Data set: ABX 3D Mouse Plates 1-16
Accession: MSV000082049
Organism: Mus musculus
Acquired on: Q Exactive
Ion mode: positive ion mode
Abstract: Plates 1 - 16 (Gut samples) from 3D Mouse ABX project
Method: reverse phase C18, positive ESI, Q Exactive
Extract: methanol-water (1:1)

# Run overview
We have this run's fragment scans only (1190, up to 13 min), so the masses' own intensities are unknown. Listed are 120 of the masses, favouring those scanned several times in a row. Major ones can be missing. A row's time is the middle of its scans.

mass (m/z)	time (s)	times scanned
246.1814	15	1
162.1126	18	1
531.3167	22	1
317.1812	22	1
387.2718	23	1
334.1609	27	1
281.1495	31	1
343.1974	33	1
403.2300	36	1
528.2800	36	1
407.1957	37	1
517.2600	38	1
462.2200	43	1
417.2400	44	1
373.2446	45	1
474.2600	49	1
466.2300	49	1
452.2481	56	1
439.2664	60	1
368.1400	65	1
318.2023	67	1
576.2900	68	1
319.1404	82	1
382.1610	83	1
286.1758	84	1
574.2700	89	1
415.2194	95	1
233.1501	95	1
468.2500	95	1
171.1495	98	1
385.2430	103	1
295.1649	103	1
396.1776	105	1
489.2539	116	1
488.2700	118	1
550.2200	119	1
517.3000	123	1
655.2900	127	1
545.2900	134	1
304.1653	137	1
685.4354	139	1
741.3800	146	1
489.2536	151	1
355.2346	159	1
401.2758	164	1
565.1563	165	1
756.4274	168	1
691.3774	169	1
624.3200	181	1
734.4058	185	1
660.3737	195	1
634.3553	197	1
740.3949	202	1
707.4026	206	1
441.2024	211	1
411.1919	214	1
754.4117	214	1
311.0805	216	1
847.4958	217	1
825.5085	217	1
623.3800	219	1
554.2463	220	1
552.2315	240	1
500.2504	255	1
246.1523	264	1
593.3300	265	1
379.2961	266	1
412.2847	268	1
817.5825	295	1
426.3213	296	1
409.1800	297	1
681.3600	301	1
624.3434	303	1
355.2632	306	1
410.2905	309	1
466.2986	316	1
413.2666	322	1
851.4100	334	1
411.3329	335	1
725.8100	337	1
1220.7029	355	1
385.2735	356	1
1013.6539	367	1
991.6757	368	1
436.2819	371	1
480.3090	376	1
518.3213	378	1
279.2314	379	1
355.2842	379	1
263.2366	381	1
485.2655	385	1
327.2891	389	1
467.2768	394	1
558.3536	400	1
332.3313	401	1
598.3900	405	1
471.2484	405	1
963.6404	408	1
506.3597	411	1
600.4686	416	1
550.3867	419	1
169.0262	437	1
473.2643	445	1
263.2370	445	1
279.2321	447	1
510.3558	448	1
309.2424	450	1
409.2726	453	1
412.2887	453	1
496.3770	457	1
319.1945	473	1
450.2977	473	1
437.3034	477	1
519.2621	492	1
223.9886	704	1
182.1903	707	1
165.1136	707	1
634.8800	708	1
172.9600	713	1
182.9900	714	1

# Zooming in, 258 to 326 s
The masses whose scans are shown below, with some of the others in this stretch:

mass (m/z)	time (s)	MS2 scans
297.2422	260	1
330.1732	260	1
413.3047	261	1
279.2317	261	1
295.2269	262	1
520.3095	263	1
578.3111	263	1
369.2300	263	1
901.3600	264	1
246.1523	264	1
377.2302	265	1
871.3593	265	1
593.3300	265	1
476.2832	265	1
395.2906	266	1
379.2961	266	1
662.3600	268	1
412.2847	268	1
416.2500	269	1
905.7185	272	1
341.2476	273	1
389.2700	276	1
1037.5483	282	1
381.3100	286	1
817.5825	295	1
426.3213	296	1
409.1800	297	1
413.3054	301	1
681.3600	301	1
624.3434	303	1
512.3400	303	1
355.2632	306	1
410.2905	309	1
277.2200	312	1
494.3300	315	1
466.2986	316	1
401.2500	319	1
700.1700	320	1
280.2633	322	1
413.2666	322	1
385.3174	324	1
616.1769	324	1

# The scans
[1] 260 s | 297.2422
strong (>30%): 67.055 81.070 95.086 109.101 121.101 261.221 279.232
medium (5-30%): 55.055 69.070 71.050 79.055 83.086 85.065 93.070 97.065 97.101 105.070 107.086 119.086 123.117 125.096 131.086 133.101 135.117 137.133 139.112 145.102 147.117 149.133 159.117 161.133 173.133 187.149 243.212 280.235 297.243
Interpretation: A weak lead: FA 18:1;O2, C18H34O4, [M+H-H2O]+. Confidence 0.55.
Assigned peaks: 55.055 = C4H7+; 67.055 = C5H7+; 69.070 = C5H9+; 71.050 = C4H7O+; 79.055 = C6H7+; 81.070 = C6H9+; 83.086 = C6H11+; 85.065 = C5H9O+; 93.070 = C7H9+; 95.086 = C7H11+; 97.065 = C6H9O+; 97.101 = C7H13+; 105.070 = C8H9+; 107.086 = C8H11+; 109.101 = C8H13+; 119.086 = C9H11+; 121.101 = C9H13+; 123.117 = C9H15+; 125.096 = C8H13O+; 131.086 = C10H11+; 133.101 = C10H13+; 135.117 = C10H15+; 137.133 = C10H17+; 139.112 = C9H15O+; 145.102 = C11H13+; 147.117 = C11H15+; 149.133 = C11H17+; 159.117 = C12H15+; 161.133 = C12H17+; 243.212 = C18H27+ (loss of 3 H2O); 261.221 = C18H29O+ (loss of 2 H2O); 279.232 = C18H31O2+ (loss of H2O); 297.243 = C18H33O3+ (precursor)

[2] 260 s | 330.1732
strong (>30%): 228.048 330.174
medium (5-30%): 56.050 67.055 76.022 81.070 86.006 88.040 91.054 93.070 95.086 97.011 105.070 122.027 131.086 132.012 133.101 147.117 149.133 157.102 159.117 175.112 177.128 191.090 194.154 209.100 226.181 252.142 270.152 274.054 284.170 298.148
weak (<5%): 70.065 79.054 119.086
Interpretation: Best ion formula, uncertain: C16H28NO4S+.

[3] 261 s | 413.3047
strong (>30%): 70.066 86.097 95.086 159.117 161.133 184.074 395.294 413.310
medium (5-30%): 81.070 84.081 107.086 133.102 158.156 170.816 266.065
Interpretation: Mass differences fit H2O to 395.294. By mass alone: 161.133 C12H17+, 159.117 C12H15+, 133.102 C10H13+, 107.086 C8H11+, 95.086 C7H11+, 86.097 C5H12N+, 84.081 C5H10N+, 81.070 C6H9+, 70.066 C4H8N+. Often a marker: 84.081 (lysine or pipecolate immonium), 70.066 (proline immonium); isomers are possible. Formula: undetermined. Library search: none.

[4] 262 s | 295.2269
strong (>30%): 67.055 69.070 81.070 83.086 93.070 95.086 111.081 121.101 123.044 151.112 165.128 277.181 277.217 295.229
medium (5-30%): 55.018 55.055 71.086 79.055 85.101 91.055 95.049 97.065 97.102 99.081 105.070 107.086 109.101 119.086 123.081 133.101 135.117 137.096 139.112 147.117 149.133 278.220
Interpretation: Mass differences fit H2O to 277.217. By mass alone: 165.128 C11H17O+, 151.112 C10H15O+, 149.133 C11H17+, 147.117 C11H15+, 139.112 C9H15O+, 137.096 C9H13O+, 135.117 C10H15+, 133.101 C10H13+, 123.081 C8H11O+, 123.044 C7H7O2+, 121.101 C9H13+, 119.086 C9H11+, 111.081 C7H11O+, 109.101 C8H13+, 107.086 C8H11+, 105.070 C8H9+, 99.081 C6H11O+, 97.102 C7H13+, 97.065 C6H9O+, 95.086 C7H11+, 95.049 C6H7O+, 93.070 C7H9+, 91.055 C7H7+, 85.101 C6H13+, 83.086 C6H11+, 81.070 C6H9+, 79.055 C6H7+, 71.086 C5H11+, 69.070 C5H9+, 67.055 C5H7+, 55.055 C4H7+, 55.018 C3H3O+. Often a marker: 91.055 (benzyl or tropylium); isomers are possible. Formula: undetermined. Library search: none.

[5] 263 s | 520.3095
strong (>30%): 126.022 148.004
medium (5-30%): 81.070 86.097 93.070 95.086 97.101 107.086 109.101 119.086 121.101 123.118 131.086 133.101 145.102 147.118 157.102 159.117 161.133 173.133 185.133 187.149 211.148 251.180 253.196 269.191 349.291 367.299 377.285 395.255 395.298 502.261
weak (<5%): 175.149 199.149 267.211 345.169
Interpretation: Best ion formula, uncertain: C27H47NNaO5S+. This scan alone may not settle the call. Confidence 0.67.
Assigned peaks: 81.070 = C6H9+; 86.097 = C5H12N+; 93.070 = C7H9+; 95.086 = C7H11+; 97.101 = C7H13+; 107.086 = C8H11+; 109.101 = C8H13+; 119.086 = C9H11+; 121.101 = C9H13+; 123.118 = C9H15+; 126.022 = C2H8NO3S+; 131.086 = C10H11+; 133.101 = C10H13+; 145.102 = C11H13+; 147.118 = C11H15+; 148.004 = C2H7NNaO3S+; 157.102 = C12H13+; 159.117 = C12H15+; 161.133 = C12H17+; 173.133 = C13H17+; 185.133 = C14H17+; 187.149 = C14H19+; 211.148 = C16H19+; 377.285 = C22H42NaOS+; 395.298 = C24H43O2S+

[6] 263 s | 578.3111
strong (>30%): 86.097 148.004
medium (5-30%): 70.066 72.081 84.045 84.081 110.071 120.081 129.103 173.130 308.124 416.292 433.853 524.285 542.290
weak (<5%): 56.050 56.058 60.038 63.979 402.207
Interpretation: Best ion formula, uncertain: C29H49NNaO7S+. This scan alone may not settle the call. Confidence 0.72.
Assigned peaks: 56.050 = C3H6N+; 70.066 = C4H8N+; 72.081 = C4H10N+; 84.045 = C4H6NO+; 84.081 = C5H10N+; 86.097 = C5H12N+; 120.081 = C8H10N+; 402.207 = C21H33NNaO3S+

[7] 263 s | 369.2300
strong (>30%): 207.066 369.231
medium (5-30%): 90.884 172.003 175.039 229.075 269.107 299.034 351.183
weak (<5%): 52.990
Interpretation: Best ion formula, uncertain: C24H30N2Na+. Another ion of the same compound would help confirm this.

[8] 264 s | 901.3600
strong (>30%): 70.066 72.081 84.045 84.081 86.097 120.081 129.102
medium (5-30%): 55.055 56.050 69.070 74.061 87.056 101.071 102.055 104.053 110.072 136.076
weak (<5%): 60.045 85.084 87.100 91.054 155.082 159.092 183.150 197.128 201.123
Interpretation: Best ion formula, uncertain: C48H54N4NaO12+. Another ion of the same compound would help confirm this. Confidence 0.58.
Assigned peaks: 55.055 = C4H7+; 56.050 = C3H6N+; 60.045 = C2H6NO+; 69.070 = C5H9+; 70.066 = C4H8N+; 72.081 = C4H10N+; 74.061 = C3H8NO+; 84.045 = C4H6NO+; 84.081 = C5H10N+; 86.097 = C5H12N+; 87.056 = C3H7N2O+; 101.071 = C4H9N2O+; 102.055 = C4H8NO2+; 110.072 = C5H8N3+; 120.081 = C8H10N+; 136.076 = C8H10NO+; 183.150 = C10H19N2O+

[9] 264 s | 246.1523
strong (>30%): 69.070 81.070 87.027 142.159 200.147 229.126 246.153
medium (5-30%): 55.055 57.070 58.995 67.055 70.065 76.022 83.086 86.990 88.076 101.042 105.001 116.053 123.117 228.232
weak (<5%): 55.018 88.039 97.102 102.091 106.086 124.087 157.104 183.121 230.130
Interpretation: Likely 2-octyl-1,3-thiazolidine-4-carboxylic acid, CCCCCCCCC1NC(C(=O)O)CS1 (C12H23NO2S, [M+H]+). Confidence 0.70.
Ranked candidates for C12H23NO2S [M+H]+: 2-octyl-1,3-thiazolidine-4-carboxylic acid, CCCCCCCCC1NC(C(=O)O)CS1 (0.70); not listed (0.30)
Assigned peaks: 55.018 = C3H3O+; 55.055 = C4H7+; 57.070 = C4H9+ (piece *CCCC); 58.995 = C2H3S+; 67.055 = C5H7+; 69.070 = C5H9+; 70.065 = C4H8N+; 76.022 = C2H6NS+; 81.070 = C6H9+; 83.086 = C6H11+; 86.990 = C3H3OS+; 87.027 = C4H7S+; 88.039 = C3H6NO2+; 88.076 = C4H10NO+; 101.042 = C5H9S+; 102.091 = C5H12NO+; 105.001 = C3H5O2S+; 106.086 = C4H12NO2+; 116.053 = C5H10NS+; 123.117 = C9H15+; 142.159 = C9H20N+; 200.147 = C11H22NS+ (loss of CH2O2); 229.126 = C12H21O2S+ (loss of NH3); 246.153 = C12H24NO2S+ (precursor)

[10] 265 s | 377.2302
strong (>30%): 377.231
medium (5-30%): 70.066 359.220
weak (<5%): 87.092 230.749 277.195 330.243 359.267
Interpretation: Mass differences fit H2O to 359.220. By mass alone: 87.092 C4H11N2+, 70.066 C4H8N+. Often a marker: 70.066 (proline immonium); isomers are possible. Candidate ion formulas, none certain: C18H29N6O3+, score 0.12. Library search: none.

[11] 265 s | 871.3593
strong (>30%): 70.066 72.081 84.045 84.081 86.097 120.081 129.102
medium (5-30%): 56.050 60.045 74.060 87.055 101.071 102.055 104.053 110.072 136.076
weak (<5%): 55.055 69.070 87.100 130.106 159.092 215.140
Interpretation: By mass alone: 136.076 C8H10NO+, 120.081 C8H10N+, 110.072 C5H8N3+, 102.055 C4H8NO2+, 101.071 C4H9N2O+, 87.055 C3H7N2O+, 86.097 C5H12N+, 84.081 C5H10N+, 84.045 C4H6NO+, 74.060 C3H8NO+, 72.081 C4H10N+, 70.066 C4H8N+, 60.045 C2H6NO+, 56.050 C3H6N+. Often a marker: 136.076 (tyrosine immonium), 120.081 (phenylalanine immonium), 110.072 (histidine immonium); isomers are possible. Formula: undetermined. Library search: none.

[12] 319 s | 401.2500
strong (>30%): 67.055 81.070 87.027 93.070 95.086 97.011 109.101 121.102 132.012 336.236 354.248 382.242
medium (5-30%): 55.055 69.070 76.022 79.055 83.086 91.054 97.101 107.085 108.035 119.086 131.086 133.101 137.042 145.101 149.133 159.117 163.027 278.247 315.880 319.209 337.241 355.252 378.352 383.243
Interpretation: By mass alone: 159.117 C12H15+, 149.133 C11H17+, 145.101 C11H13+, 133.101 C10H13+, 131.086 C10H11+, 121.102 C9H13+, 119.086 C9H11+, 109.101 C8H13+, 107.085 C8H11+, 97.101 C7H13+, 95.086 C7H11+, 93.070 C7H9+, 91.054 C7H7+, 83.086 C6H11+, 81.070 C6H9+, 79.055 C6H7+, 69.070 C5H9+, 67.055 C5H7+, 55.055 C4H7+. Formula: undetermined. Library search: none.

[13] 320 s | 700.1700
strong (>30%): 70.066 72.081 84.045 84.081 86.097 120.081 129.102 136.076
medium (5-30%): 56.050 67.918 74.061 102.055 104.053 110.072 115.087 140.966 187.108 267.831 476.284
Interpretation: By mass alone: 136.076 C8H10NO+, 120.081 C8H10N+, 115.087 C5H11N2O+, 110.072 C5H8N3+, 102.055 C4H8NO2+, 86.097 C5H12N+, 84.081 C5H10N+, 84.045 C4H6NO+, 74.061 C3H8NO+, 72.081 C4H10N+, 70.066 C4H8N+, 56.050 C3H6N+. Often a marker: 136.076 (tyrosine immonium), 120.081 (phenylalanine immonium), 86.097 (leucine or isoleucine immonium); isomers are possible. Formula: undetermined. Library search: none.

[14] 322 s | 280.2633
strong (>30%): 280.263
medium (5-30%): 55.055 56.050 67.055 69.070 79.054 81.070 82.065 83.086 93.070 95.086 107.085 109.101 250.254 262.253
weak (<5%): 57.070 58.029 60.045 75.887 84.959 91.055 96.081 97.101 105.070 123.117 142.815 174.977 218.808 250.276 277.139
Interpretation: A weak lead: SPB 18:2;O2, C18H35NO2, [M+H-H2O]+. Confidence 0.67.
Assigned peaks: 55.055 = C4H7+; 56.050 = C3H6N+; 57.070 = C4H9+; 58.029 = C2H4NO+; 60.045 = C2H6NO+; 67.055 = C5H7+; 69.070 = C5H9+; 79.054 = C6H7+; 81.070 = C6H9+; 82.065 = C5H8N+; 83.086 = C6H11+; 91.055 = C7H7+; 93.070 = C7H9+; 95.086 = C7H11+; 96.081 = C6H10N+; 97.101 = C7H13+; 105.070 = C8H9+; 107.085 = C8H11+; 109.101 = C8H13+; 123.117 = C9H15+; 250.254 = C17H32N+ (loss of CH2O); 262.253 = C18H32N+ (loss of H2O); 280.263 = C18H34NO+ (precursor)

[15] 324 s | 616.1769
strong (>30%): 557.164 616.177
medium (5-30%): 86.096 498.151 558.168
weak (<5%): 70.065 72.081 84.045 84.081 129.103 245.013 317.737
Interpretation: By mass alone: 86.096 C5H12N+, 84.081 C5H10N+, 72.081 C4H10N+, 70.065 C4H8N+. Often a marker: 86.096 (leucine or isoleucine immonium); isomers are possible. Formula: undetermined. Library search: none.

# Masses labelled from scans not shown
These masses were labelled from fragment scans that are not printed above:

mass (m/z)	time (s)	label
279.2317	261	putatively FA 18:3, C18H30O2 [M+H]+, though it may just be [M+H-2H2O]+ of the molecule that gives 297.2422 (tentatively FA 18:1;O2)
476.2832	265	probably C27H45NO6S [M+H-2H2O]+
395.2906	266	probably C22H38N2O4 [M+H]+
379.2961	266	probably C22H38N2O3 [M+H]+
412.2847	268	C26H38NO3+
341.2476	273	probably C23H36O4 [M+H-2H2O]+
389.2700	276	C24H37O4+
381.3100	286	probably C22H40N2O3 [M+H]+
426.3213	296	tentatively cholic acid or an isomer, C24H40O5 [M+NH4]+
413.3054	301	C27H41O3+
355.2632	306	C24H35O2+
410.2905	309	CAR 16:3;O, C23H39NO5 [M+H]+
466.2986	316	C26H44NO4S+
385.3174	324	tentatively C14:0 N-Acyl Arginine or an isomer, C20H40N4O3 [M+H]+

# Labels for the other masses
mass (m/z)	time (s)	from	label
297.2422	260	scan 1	tentatively FA 18:1;O2, C18H34O4 [M+H-H2O]+
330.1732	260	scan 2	tentatively C16H28NO4S+
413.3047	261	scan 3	no label
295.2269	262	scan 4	no label
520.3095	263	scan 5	tentatively C27H47NNaO5S+
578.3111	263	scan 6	tentatively C29H49NNaO7S+
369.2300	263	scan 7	tentatively C24H30N2Na+
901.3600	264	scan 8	tentatively C48H54N4NaO12+
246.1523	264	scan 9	likely 2-octyl-1,3-thiazolidine-4-carboxylic acid, C12H23NO2S [M+H]+
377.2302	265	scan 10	no label
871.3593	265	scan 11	no label
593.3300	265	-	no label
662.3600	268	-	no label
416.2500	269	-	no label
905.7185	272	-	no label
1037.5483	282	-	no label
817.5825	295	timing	probably [2M+H]+ of the molecule that gives 426.3213 (tentatively cholic acid or an isomer)
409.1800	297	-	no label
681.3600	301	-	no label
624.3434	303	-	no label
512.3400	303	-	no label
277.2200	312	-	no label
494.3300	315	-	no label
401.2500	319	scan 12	no label
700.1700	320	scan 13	no label
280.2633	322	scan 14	tentatively SPB 18:2;O2, C18H35NO2 [M+H-H2O]+
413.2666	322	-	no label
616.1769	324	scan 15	no label

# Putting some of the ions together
- At 296 s, 2 masses probably come from one molecule, tentatively cholic acid or an isomer (C24H40O5): 426.3213 [M+NH4]+ and 817.5825 [2M+H]+.